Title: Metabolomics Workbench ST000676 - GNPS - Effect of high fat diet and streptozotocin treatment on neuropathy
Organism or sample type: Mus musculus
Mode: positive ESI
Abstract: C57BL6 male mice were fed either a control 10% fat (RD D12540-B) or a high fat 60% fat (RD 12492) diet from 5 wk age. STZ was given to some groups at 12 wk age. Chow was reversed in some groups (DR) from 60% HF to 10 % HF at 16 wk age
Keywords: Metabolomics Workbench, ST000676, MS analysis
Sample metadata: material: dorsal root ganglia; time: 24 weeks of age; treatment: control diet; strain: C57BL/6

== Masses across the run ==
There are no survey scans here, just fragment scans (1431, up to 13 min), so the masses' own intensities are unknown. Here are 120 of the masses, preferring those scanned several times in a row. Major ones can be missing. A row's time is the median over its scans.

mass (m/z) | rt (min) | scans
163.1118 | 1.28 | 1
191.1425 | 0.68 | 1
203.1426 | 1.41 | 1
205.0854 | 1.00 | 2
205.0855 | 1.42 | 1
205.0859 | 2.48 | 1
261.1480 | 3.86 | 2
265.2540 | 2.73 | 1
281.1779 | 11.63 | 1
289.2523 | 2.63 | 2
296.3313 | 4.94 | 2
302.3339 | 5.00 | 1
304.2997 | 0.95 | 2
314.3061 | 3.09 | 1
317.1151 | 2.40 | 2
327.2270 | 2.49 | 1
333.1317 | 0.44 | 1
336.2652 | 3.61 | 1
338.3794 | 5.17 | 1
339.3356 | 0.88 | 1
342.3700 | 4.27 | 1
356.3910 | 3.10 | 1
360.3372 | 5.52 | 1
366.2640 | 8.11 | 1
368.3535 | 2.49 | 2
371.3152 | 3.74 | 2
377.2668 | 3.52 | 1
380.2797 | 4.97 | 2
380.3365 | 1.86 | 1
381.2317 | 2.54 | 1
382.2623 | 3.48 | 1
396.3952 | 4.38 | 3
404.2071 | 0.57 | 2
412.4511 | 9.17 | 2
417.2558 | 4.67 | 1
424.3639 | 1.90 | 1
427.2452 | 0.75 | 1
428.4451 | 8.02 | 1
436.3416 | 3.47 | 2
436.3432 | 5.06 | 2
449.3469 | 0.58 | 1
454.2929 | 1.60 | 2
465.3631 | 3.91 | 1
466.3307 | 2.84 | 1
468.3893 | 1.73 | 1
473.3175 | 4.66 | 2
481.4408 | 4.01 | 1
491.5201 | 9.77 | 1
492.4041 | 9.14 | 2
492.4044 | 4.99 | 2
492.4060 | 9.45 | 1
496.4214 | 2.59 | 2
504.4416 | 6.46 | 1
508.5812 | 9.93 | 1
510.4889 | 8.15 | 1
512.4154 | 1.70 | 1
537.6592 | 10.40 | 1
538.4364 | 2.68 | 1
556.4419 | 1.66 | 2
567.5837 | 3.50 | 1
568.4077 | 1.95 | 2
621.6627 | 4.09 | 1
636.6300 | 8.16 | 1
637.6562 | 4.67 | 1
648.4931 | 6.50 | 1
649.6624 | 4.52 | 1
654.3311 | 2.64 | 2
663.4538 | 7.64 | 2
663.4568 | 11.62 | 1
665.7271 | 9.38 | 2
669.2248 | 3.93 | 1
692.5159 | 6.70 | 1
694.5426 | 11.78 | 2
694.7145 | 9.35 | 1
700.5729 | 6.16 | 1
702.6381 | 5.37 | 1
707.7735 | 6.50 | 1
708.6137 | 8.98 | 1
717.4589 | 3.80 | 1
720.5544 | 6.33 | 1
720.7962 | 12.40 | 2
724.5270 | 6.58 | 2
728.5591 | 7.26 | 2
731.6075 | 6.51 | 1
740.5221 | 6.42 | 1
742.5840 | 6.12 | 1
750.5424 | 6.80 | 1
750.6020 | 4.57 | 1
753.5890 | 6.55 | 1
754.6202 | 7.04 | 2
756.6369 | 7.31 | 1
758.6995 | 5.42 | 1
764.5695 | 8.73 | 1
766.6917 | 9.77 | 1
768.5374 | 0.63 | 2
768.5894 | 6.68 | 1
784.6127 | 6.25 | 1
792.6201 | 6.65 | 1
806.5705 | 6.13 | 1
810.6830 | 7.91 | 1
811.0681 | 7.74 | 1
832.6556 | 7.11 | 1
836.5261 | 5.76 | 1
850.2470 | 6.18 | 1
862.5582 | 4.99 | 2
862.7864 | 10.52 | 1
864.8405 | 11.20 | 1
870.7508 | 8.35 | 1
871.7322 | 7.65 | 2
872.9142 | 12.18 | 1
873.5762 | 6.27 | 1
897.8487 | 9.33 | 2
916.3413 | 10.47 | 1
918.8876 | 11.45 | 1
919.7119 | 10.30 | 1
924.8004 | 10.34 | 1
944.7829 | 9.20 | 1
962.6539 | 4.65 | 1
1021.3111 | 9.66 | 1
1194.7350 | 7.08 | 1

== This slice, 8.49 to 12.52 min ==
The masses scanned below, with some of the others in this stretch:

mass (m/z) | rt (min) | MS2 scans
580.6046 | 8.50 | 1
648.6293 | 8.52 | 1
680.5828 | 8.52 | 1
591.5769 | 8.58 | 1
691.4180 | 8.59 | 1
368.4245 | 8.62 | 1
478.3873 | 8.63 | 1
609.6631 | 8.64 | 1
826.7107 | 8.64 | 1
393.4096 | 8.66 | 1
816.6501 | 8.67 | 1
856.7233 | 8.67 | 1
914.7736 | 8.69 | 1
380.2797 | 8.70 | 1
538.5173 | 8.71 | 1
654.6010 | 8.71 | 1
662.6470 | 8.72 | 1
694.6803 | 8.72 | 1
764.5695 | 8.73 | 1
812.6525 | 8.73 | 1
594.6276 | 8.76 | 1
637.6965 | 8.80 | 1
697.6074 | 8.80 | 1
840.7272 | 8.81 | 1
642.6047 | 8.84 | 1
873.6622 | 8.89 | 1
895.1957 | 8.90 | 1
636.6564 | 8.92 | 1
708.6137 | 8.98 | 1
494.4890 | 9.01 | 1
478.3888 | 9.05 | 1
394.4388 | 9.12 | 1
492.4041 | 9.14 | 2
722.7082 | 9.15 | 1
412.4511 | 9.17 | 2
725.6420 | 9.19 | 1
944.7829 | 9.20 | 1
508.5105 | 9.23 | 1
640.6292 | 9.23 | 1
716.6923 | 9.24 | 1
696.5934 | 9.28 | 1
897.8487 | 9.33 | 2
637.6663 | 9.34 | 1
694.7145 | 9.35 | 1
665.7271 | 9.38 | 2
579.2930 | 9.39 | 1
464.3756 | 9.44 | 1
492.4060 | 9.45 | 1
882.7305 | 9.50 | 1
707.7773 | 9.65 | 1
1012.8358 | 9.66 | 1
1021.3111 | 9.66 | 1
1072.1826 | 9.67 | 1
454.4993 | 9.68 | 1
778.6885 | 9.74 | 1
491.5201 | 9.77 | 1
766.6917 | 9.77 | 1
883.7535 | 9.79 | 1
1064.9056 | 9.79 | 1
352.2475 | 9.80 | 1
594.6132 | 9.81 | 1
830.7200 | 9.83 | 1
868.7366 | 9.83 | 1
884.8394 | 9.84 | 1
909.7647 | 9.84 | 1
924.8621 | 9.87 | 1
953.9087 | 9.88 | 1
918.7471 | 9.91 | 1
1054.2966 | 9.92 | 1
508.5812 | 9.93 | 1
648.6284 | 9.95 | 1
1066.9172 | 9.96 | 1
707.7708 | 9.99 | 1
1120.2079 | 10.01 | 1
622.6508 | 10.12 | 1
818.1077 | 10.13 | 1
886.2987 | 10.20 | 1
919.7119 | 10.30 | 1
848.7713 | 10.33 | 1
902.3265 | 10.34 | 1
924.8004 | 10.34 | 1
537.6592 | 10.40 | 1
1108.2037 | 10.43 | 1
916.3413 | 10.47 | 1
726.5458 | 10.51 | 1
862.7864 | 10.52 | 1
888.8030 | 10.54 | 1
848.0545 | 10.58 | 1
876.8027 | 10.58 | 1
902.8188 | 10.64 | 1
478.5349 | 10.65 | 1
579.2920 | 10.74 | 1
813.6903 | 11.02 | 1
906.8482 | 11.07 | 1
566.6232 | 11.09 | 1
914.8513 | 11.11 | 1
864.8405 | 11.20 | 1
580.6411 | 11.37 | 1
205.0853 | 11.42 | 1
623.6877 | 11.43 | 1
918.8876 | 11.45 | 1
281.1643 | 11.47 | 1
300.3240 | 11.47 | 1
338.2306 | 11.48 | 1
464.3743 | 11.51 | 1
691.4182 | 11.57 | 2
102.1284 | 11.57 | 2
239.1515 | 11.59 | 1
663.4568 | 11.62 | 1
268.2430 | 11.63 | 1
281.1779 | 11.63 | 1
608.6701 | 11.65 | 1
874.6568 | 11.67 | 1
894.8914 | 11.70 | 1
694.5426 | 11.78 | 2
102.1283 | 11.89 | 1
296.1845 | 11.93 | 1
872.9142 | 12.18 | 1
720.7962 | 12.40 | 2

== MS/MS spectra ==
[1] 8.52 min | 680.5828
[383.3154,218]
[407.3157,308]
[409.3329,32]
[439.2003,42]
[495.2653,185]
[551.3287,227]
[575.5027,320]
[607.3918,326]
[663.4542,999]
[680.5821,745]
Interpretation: The ion is C41H78NO6+. Much of the strong signal is not assigned to this ion.

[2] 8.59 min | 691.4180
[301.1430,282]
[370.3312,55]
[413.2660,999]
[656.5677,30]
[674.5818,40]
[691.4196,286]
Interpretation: Ion formula probably C40H60NaO8+. Confidence 0.65.
Annotated peaks: 413.2660 C24H38NaO4+ | 691.4196 C40H60NaO8+ (precursor)

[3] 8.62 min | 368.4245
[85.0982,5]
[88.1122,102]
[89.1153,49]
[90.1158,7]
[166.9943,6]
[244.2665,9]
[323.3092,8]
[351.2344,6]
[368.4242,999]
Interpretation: Ion formula probably C25H54N+. Confidence 0.58.
Annotated peaks: 88.1122 C5H14N+ | 368.4242 C25H54N+ (precursor)
Candidates for C25H54N [M]+, with the chance of each: icosyl-dimethyl-propylazanium, CCCCCCCCCCCCCCCCCCCC[N+](C)(C)CCC: 23% | none of these: 77%

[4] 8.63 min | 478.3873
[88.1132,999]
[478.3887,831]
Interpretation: The ion is C29H52NO4+. This scan alone may not settle the call.

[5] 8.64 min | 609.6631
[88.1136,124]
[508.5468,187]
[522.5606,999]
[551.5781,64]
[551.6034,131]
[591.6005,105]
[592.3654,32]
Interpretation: Likely inorganic or metal-containing ion. This scan alone may not settle the call. Confidence 0.78.

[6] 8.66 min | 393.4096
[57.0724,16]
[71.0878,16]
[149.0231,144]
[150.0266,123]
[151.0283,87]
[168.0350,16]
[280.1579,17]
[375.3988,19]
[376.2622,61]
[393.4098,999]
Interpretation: Neutral losses: H2O to 375.3988.

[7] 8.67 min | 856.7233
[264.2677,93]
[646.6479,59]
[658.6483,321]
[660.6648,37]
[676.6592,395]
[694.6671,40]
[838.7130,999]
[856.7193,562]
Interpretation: A weak lead: HexCer 44:1;O3, C50H97NO9, [M+H]+. Confidence 0.50.
Annotated peaks: 264.2677 C18H34N+ | 646.6479 C43H84NO2+ | 658.6483 C44H84NO2+ loss of C6H14O7 | 676.6592 C44H86NO3+ loss of C6H12O6 | 838.7130 C50H96NO8+ loss of H2O | 856.7193 C50H98NO9+ (precursor)

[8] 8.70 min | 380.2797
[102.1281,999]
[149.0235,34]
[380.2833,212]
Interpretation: By mass alone: 102.1281 C6H16N+. Tentative formulas, best first: C22H38NO4+, score 0.77. If right, neutral C22H37NO4, [M+H]+.

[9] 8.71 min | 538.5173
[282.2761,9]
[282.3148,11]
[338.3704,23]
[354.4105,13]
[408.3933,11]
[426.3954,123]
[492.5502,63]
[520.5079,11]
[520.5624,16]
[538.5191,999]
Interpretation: Ion formula probably C34H68NO3+. This scan alone may not settle the call. Confidence 0.70.
Annotated peaks: 282.3148 C19H40N+ | 354.4105 C24H52N+ loss of C10H16O3 | 426.3954 C26H52NO3+ loss of C8H16 | 520.5079 C34H66NO2+ loss of H2O | 538.5191 C34H68NO3+ (precursor)

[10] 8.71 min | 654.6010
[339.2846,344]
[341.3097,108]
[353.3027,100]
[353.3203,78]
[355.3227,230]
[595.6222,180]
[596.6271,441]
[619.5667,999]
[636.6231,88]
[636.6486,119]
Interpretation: The ion is C40H80NO5+. This scan alone may not settle the call. Confidence 0.92.
Annotated peaks: 341.3097 C24H39N+• | 353.3203 C26H41+ | 619.5667 C40H75O4+ loss of H2O + NH3

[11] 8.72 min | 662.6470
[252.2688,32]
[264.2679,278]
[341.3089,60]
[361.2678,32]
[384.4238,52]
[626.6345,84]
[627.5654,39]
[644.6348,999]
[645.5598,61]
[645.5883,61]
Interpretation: A weak lead: Cer 43:2;O2, C43H83NO3, [M+H]+. Confidence 0.50.
Annotated peaks: 264.2679 C18H34N+ | 644.6348 C43H82NO2+ loss of H2O

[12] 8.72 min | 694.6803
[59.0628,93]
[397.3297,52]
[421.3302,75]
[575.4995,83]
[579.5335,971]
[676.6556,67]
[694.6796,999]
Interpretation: Likely inorganic or metal-containing ion. This scan alone may not settle the call. Confidence 0.78.

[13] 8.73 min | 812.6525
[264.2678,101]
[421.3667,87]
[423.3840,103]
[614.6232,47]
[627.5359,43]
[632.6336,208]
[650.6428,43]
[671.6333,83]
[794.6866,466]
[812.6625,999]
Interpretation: The ion is C47H91NO7P+. Confidence 0.93.
Annotated peaks: 264.2678 C18H34N+ | 421.3667 C27H49O3+ | 423.3840 C27H51O3+ | 614.6232 C42H80NO+ loss of C5H11O6P | 632.6336 C42H82NO2+ loss of C5H9O5P | 650.6428 C42H84NO3+ loss of C5H7O4P | 671.6333 C45H83O3+ loss of C2H8NO4P | 812.6625 C47H91NO7P+ (precursor)

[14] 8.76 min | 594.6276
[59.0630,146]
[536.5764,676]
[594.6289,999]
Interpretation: Likely inorganic or metal-containing ion. Confidence 0.80.

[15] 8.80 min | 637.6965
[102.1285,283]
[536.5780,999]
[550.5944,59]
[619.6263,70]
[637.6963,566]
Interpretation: Likely inorganic or metal-containing ion. Confidence 0.80.

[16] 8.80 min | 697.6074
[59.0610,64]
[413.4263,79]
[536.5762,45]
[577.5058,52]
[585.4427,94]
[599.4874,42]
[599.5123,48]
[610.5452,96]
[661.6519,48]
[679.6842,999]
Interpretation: Ion formula probably C41H81N2O6+. This ion alone may not settle the call.

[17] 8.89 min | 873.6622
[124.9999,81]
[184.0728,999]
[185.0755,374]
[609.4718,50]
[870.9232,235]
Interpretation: Ion formula probably C52H91NO7P+. The selected precursor is its M+1 isotope peak. Confidence 0.52.

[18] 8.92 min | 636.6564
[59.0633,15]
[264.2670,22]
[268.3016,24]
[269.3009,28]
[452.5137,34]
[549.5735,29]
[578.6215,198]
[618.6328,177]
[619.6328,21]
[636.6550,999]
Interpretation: Likely the lipid Cer 42:0;O2 (C42H85NO3, [M+H-H2O]+). The selected precursor is its M+2 isotope peak. Confidence 0.76.

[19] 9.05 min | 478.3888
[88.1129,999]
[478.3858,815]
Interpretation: Ion formula probably C29H52NO4+. Confidence 0.81. Likely class: Steroids and steroid derivatives.
Annotated peaks: 88.1129 C5H14N+ | 478.3858 C29H52NO4+ (precursor)

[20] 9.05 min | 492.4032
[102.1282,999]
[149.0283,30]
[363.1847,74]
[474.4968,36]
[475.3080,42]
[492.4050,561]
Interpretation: Ion formula probably C30H54NO4+. This scan alone may not settle the call. Confidence 0.72.
Annotated peaks: 102.1282 C6H16N+ | 492.4050 C30H54NO4+ (precursor)

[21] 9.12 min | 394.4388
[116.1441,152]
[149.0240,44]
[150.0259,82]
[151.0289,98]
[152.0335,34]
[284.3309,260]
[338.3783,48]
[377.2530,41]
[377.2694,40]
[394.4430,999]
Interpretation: By mass alone: 116.1441 C7H18N+.

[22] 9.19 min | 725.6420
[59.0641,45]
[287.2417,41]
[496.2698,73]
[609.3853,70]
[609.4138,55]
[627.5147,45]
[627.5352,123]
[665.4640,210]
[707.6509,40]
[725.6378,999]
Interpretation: The ion is C43H85N2O6+. This ion alone may not settle the call.

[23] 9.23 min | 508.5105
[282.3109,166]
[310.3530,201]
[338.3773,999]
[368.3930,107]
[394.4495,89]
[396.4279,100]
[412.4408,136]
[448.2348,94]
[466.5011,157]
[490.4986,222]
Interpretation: Neutral losses: H2O to 490.4986, C2H2O to 466.5011. Tentative formulas, best first: C33H66NO2+, score 0.92. Assuming C33H66NO2+: fragment formulas: 490.4986 C33H64NO+, 466.5011 C31H64NO+, 338.3773 C23H48N+.

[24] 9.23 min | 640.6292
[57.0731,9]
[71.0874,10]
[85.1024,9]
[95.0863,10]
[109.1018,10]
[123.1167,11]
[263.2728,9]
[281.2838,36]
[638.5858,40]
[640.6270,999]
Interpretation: By mass alone: 123.1167 C9H15+, 109.1018 C8H13+, 95.0863 C7H11+.

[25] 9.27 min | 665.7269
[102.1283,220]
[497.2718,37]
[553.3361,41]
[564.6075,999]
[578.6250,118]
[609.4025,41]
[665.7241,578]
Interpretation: By mass alone: 102.1283 C6H16N+. Tentative formulas, best first: C44H93N2O+, score 0.26.

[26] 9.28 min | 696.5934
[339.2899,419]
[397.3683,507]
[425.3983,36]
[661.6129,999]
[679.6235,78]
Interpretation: Ion formula probably C45H78NO4+. This scan alone may not settle the call.

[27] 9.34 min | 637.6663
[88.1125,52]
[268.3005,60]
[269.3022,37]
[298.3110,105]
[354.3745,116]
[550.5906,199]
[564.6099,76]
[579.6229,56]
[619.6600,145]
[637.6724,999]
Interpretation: Ion formula probably C42H86NO2+. The selected precursor is its M+1 isotope peak. Confidence 0.54.

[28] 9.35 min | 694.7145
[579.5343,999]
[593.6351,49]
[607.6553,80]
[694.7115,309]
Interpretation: Likely inorganic or metal-containing ion. Confidence 0.80.

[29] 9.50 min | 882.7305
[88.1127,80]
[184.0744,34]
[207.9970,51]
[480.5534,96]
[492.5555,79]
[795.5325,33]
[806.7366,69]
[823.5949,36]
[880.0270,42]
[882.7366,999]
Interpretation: Ion formula probably C52H101NO7P+.

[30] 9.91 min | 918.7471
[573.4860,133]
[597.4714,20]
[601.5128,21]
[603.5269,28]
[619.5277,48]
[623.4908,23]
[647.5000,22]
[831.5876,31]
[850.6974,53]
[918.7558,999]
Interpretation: Ion formula probably C59H98NO6+. The selected precursor is its M+2 isotope peak. Confidence 0.78.

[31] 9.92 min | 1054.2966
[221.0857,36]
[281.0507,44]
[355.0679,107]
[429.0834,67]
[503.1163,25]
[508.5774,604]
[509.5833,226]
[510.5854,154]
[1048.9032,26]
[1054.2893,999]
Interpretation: Likely siloxane background ion. Confidence 0.95.

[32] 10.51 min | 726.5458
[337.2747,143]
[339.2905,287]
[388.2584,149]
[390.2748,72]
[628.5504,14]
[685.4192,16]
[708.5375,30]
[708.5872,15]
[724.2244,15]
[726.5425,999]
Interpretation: Ion C41H77NO7P+, likely [M+H]+ of C41H76NO7P; structure open. Confidence 0.70. Likely class: Glycerophospholipids.
Annotated peaks: 337.2747 C21H37O3+ | 339.2905 C21H39O3+ | 390.2748 C20H41NO4P+ | 726.5425 C41H77NO7P+ (precursor)

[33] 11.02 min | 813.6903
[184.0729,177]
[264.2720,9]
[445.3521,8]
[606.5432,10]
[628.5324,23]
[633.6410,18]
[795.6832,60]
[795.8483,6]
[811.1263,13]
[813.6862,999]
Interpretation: Ion C47H94N2O6P+, likely [M+H]+ of C47H93N2O6P; structure open. Confidence 0.92. Likely class: Sphingolipids.
Annotated peaks: 184.0729 C5H15NO4P+ | 813.6862 C47H94N2O6P+ (precursor)

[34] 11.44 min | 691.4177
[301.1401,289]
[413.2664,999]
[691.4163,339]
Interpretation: Ion formula probably C40H60NaO8+. Confidence 0.90.
Annotated peaks: 301.1401 C16H22NaO4+ | 691.4163 C40H60NaO8+ (precursor)

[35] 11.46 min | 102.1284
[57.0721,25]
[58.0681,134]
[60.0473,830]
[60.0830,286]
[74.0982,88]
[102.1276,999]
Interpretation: Ion formula probably C6H16N+. Much of the strong signal is not assigned to this ion.

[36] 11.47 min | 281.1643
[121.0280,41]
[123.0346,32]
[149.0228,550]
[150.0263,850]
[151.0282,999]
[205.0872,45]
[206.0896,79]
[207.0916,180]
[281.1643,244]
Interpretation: Ion formula probably C16H23O4+. The selected precursor is its M+2 isotope peak.

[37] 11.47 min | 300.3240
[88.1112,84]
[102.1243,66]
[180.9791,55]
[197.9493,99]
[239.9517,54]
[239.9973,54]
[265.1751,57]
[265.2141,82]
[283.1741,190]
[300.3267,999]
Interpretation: Ion formula probably C19H42NO+. The call may need more than this one scan.

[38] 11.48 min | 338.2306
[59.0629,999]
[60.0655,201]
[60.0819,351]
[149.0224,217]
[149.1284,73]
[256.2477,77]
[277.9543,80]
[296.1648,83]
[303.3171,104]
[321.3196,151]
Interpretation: By mass alone: 149.1284 C6H17N2O2+.

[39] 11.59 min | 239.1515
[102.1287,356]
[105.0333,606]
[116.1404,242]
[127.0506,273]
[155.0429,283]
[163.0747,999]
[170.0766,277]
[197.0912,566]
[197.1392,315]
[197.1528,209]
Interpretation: By mass alone: 102.1287 C6H16N+.

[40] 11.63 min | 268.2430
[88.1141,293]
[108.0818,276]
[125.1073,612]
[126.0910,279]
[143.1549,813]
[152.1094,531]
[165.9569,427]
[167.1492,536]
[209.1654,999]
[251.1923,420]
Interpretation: No annotation.

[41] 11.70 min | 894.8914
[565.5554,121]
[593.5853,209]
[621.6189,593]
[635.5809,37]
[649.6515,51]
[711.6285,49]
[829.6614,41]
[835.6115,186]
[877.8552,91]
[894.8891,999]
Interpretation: Ion formula probably C57H116NO5+.
Annotated peaks: 565.5554 C37H73O3+ | 593.5853 C39H77O3+ | 621.6189 C41H81O3+ | 649.6515 C43H85O3+ | 877.8552 C57H113O5+ loss of NH3 | 894.8891 C57H116NO5+ (precursor)

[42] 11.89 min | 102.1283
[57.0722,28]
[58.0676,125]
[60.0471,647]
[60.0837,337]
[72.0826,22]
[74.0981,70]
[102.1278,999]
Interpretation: Ion formula probably C6H16N+.

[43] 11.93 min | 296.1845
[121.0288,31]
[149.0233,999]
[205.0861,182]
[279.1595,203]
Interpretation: Likely Dibutyl phthalate, CCCCOC(=O)c1ccccc1C(=O)OCCCC or a close isomer (C16H22O4, [M+NH4]+). Confidence 0.90.
Annotated peaks: 149.0233 C8H5O3+ | 279.1595 C16H23O4+ loss of NH3
Candidates for C16H22O4 [M+NH4]+, with the chance of each: Dibutyl phthalate, CCCCOC(=O)c1ccccc1C(=O)OCCCC: 45% | Diisobutyl phthalate, CC(C)COC(=O)c1ccccc1C(=O)OCC(C)C: 3% | none of these: 52%

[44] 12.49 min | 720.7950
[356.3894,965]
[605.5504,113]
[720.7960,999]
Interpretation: Tentative formulas, best first: C49H102NO+, score 0.84.

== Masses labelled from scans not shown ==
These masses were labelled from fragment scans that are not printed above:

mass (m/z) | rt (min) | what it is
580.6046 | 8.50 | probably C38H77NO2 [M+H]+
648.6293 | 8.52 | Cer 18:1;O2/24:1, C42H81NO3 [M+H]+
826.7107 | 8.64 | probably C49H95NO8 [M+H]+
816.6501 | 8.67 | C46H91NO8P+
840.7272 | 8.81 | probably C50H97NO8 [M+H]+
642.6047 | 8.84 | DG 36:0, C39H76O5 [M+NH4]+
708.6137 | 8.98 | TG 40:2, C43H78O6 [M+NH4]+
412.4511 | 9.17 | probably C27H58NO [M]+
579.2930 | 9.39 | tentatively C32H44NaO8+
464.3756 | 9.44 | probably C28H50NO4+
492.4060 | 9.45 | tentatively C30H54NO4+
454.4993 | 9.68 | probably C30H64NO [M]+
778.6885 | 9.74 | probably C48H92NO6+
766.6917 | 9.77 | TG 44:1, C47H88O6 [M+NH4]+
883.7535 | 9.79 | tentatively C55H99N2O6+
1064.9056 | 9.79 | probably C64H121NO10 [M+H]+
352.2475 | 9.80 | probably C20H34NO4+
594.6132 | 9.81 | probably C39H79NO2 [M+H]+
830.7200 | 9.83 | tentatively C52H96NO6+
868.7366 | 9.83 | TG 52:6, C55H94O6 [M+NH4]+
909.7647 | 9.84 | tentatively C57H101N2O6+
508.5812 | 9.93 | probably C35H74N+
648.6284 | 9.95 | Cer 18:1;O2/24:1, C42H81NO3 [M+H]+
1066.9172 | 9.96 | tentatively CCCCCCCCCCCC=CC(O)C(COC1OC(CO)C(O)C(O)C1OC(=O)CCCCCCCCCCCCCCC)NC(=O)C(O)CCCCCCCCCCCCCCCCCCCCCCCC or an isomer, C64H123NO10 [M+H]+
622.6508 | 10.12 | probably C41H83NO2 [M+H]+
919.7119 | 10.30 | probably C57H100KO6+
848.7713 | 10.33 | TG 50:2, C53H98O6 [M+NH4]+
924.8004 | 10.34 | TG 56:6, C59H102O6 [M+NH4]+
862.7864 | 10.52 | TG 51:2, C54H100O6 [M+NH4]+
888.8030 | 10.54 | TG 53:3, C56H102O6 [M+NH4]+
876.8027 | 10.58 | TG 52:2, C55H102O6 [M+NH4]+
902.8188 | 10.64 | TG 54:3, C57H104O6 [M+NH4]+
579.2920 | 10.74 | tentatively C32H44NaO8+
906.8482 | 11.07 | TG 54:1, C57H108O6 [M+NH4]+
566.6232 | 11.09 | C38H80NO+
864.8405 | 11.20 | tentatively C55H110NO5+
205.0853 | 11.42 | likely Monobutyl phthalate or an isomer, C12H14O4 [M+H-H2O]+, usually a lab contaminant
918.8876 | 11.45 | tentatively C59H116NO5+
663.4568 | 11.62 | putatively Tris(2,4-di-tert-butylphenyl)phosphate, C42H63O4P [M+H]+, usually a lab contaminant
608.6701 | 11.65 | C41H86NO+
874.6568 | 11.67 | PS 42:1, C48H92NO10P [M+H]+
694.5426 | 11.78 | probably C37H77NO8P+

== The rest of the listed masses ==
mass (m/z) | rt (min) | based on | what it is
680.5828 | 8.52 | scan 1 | probably C41H78NO6+ (the spectrum may be mixed)
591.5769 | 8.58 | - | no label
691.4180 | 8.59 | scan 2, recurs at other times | tentatively C40H60NaO8+ (perhaps background, or a peak's tail)
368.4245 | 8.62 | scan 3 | tentatively C25H54N+
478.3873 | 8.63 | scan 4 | probably C29H52NO4+
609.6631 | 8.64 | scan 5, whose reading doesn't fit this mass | no label
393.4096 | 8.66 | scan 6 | no label
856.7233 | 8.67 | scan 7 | tentatively HexCer 44:1;O3, C50H97NO9 [M+H]+
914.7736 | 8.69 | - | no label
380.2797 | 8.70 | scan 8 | no label
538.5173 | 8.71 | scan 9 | tentatively C34H68NO3+
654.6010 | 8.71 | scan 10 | probably C40H80NO5+
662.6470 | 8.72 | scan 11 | tentatively Cer 43:2;O2, C43H83NO3 [M+H]+
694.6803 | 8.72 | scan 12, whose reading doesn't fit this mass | no label
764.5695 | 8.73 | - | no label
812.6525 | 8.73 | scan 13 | C47H91NO7P+
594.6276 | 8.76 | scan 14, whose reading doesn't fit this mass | no label
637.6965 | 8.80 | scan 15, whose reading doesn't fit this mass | no label
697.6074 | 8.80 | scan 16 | tentatively C41H81N2O6+
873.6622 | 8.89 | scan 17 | perhaps an isotope peak of C52H91NO7P+
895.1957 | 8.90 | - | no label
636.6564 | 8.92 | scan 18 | perhaps an isotope peak of C42H84NO2+
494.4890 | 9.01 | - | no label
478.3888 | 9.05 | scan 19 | tentatively C29H52NO4+
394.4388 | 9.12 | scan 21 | no label
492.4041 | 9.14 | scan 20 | tentatively C30H54NO4+
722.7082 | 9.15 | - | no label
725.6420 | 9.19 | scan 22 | probably C43H85N2O6+
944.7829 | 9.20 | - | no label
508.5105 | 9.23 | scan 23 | no label
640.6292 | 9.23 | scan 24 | no label
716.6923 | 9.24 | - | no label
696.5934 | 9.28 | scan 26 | tentatively C45H78NO4+
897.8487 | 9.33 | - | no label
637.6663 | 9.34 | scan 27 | perhaps an isotope peak of C42H86NO2+
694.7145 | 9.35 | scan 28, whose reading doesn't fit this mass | no label
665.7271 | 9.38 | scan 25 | no label
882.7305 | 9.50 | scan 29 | tentatively C52H101NO7P+
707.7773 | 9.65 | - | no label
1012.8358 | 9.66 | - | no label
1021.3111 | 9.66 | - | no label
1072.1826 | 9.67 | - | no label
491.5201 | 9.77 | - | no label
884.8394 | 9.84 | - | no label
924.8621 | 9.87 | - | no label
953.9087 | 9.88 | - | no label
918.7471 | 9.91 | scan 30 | perhaps an isotope peak of C59H98NO6+
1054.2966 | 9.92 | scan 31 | probably a siloxane background ion
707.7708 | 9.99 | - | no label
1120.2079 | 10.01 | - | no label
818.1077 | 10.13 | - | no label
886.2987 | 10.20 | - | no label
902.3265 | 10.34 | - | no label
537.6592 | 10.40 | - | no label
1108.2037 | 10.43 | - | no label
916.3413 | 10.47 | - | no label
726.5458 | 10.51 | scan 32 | probably C41H76NO7P [M+H]+
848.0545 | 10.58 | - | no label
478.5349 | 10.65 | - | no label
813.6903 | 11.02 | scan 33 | probably C47H93N2O6P [M+H]+
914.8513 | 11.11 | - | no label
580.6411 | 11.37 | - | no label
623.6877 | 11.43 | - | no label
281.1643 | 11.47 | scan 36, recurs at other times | perhaps an isotope peak of C16H23O4+ (perhaps background, or a peak's tail)
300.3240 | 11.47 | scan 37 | tentatively C19H42NO+
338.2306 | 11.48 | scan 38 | no label
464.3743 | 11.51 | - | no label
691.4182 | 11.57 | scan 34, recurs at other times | tentatively C40H60NaO8+ (perhaps background, or a peak's tail)
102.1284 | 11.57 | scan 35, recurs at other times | tentatively C6H16N+ (the spectrum may be mixed) (perhaps background, or a peak's tail)
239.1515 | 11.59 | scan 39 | no label
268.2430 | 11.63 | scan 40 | no label
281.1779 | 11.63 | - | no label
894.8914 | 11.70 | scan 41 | tentatively C57H116NO5+
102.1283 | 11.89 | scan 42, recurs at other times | tentatively C6H16N+ (perhaps background, or a peak's tail)
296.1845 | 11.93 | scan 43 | likely Dibutyl phthalate or an isomer, C16H22O4 [M+NH4]+, usually a lab contaminant
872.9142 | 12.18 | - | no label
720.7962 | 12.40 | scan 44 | no label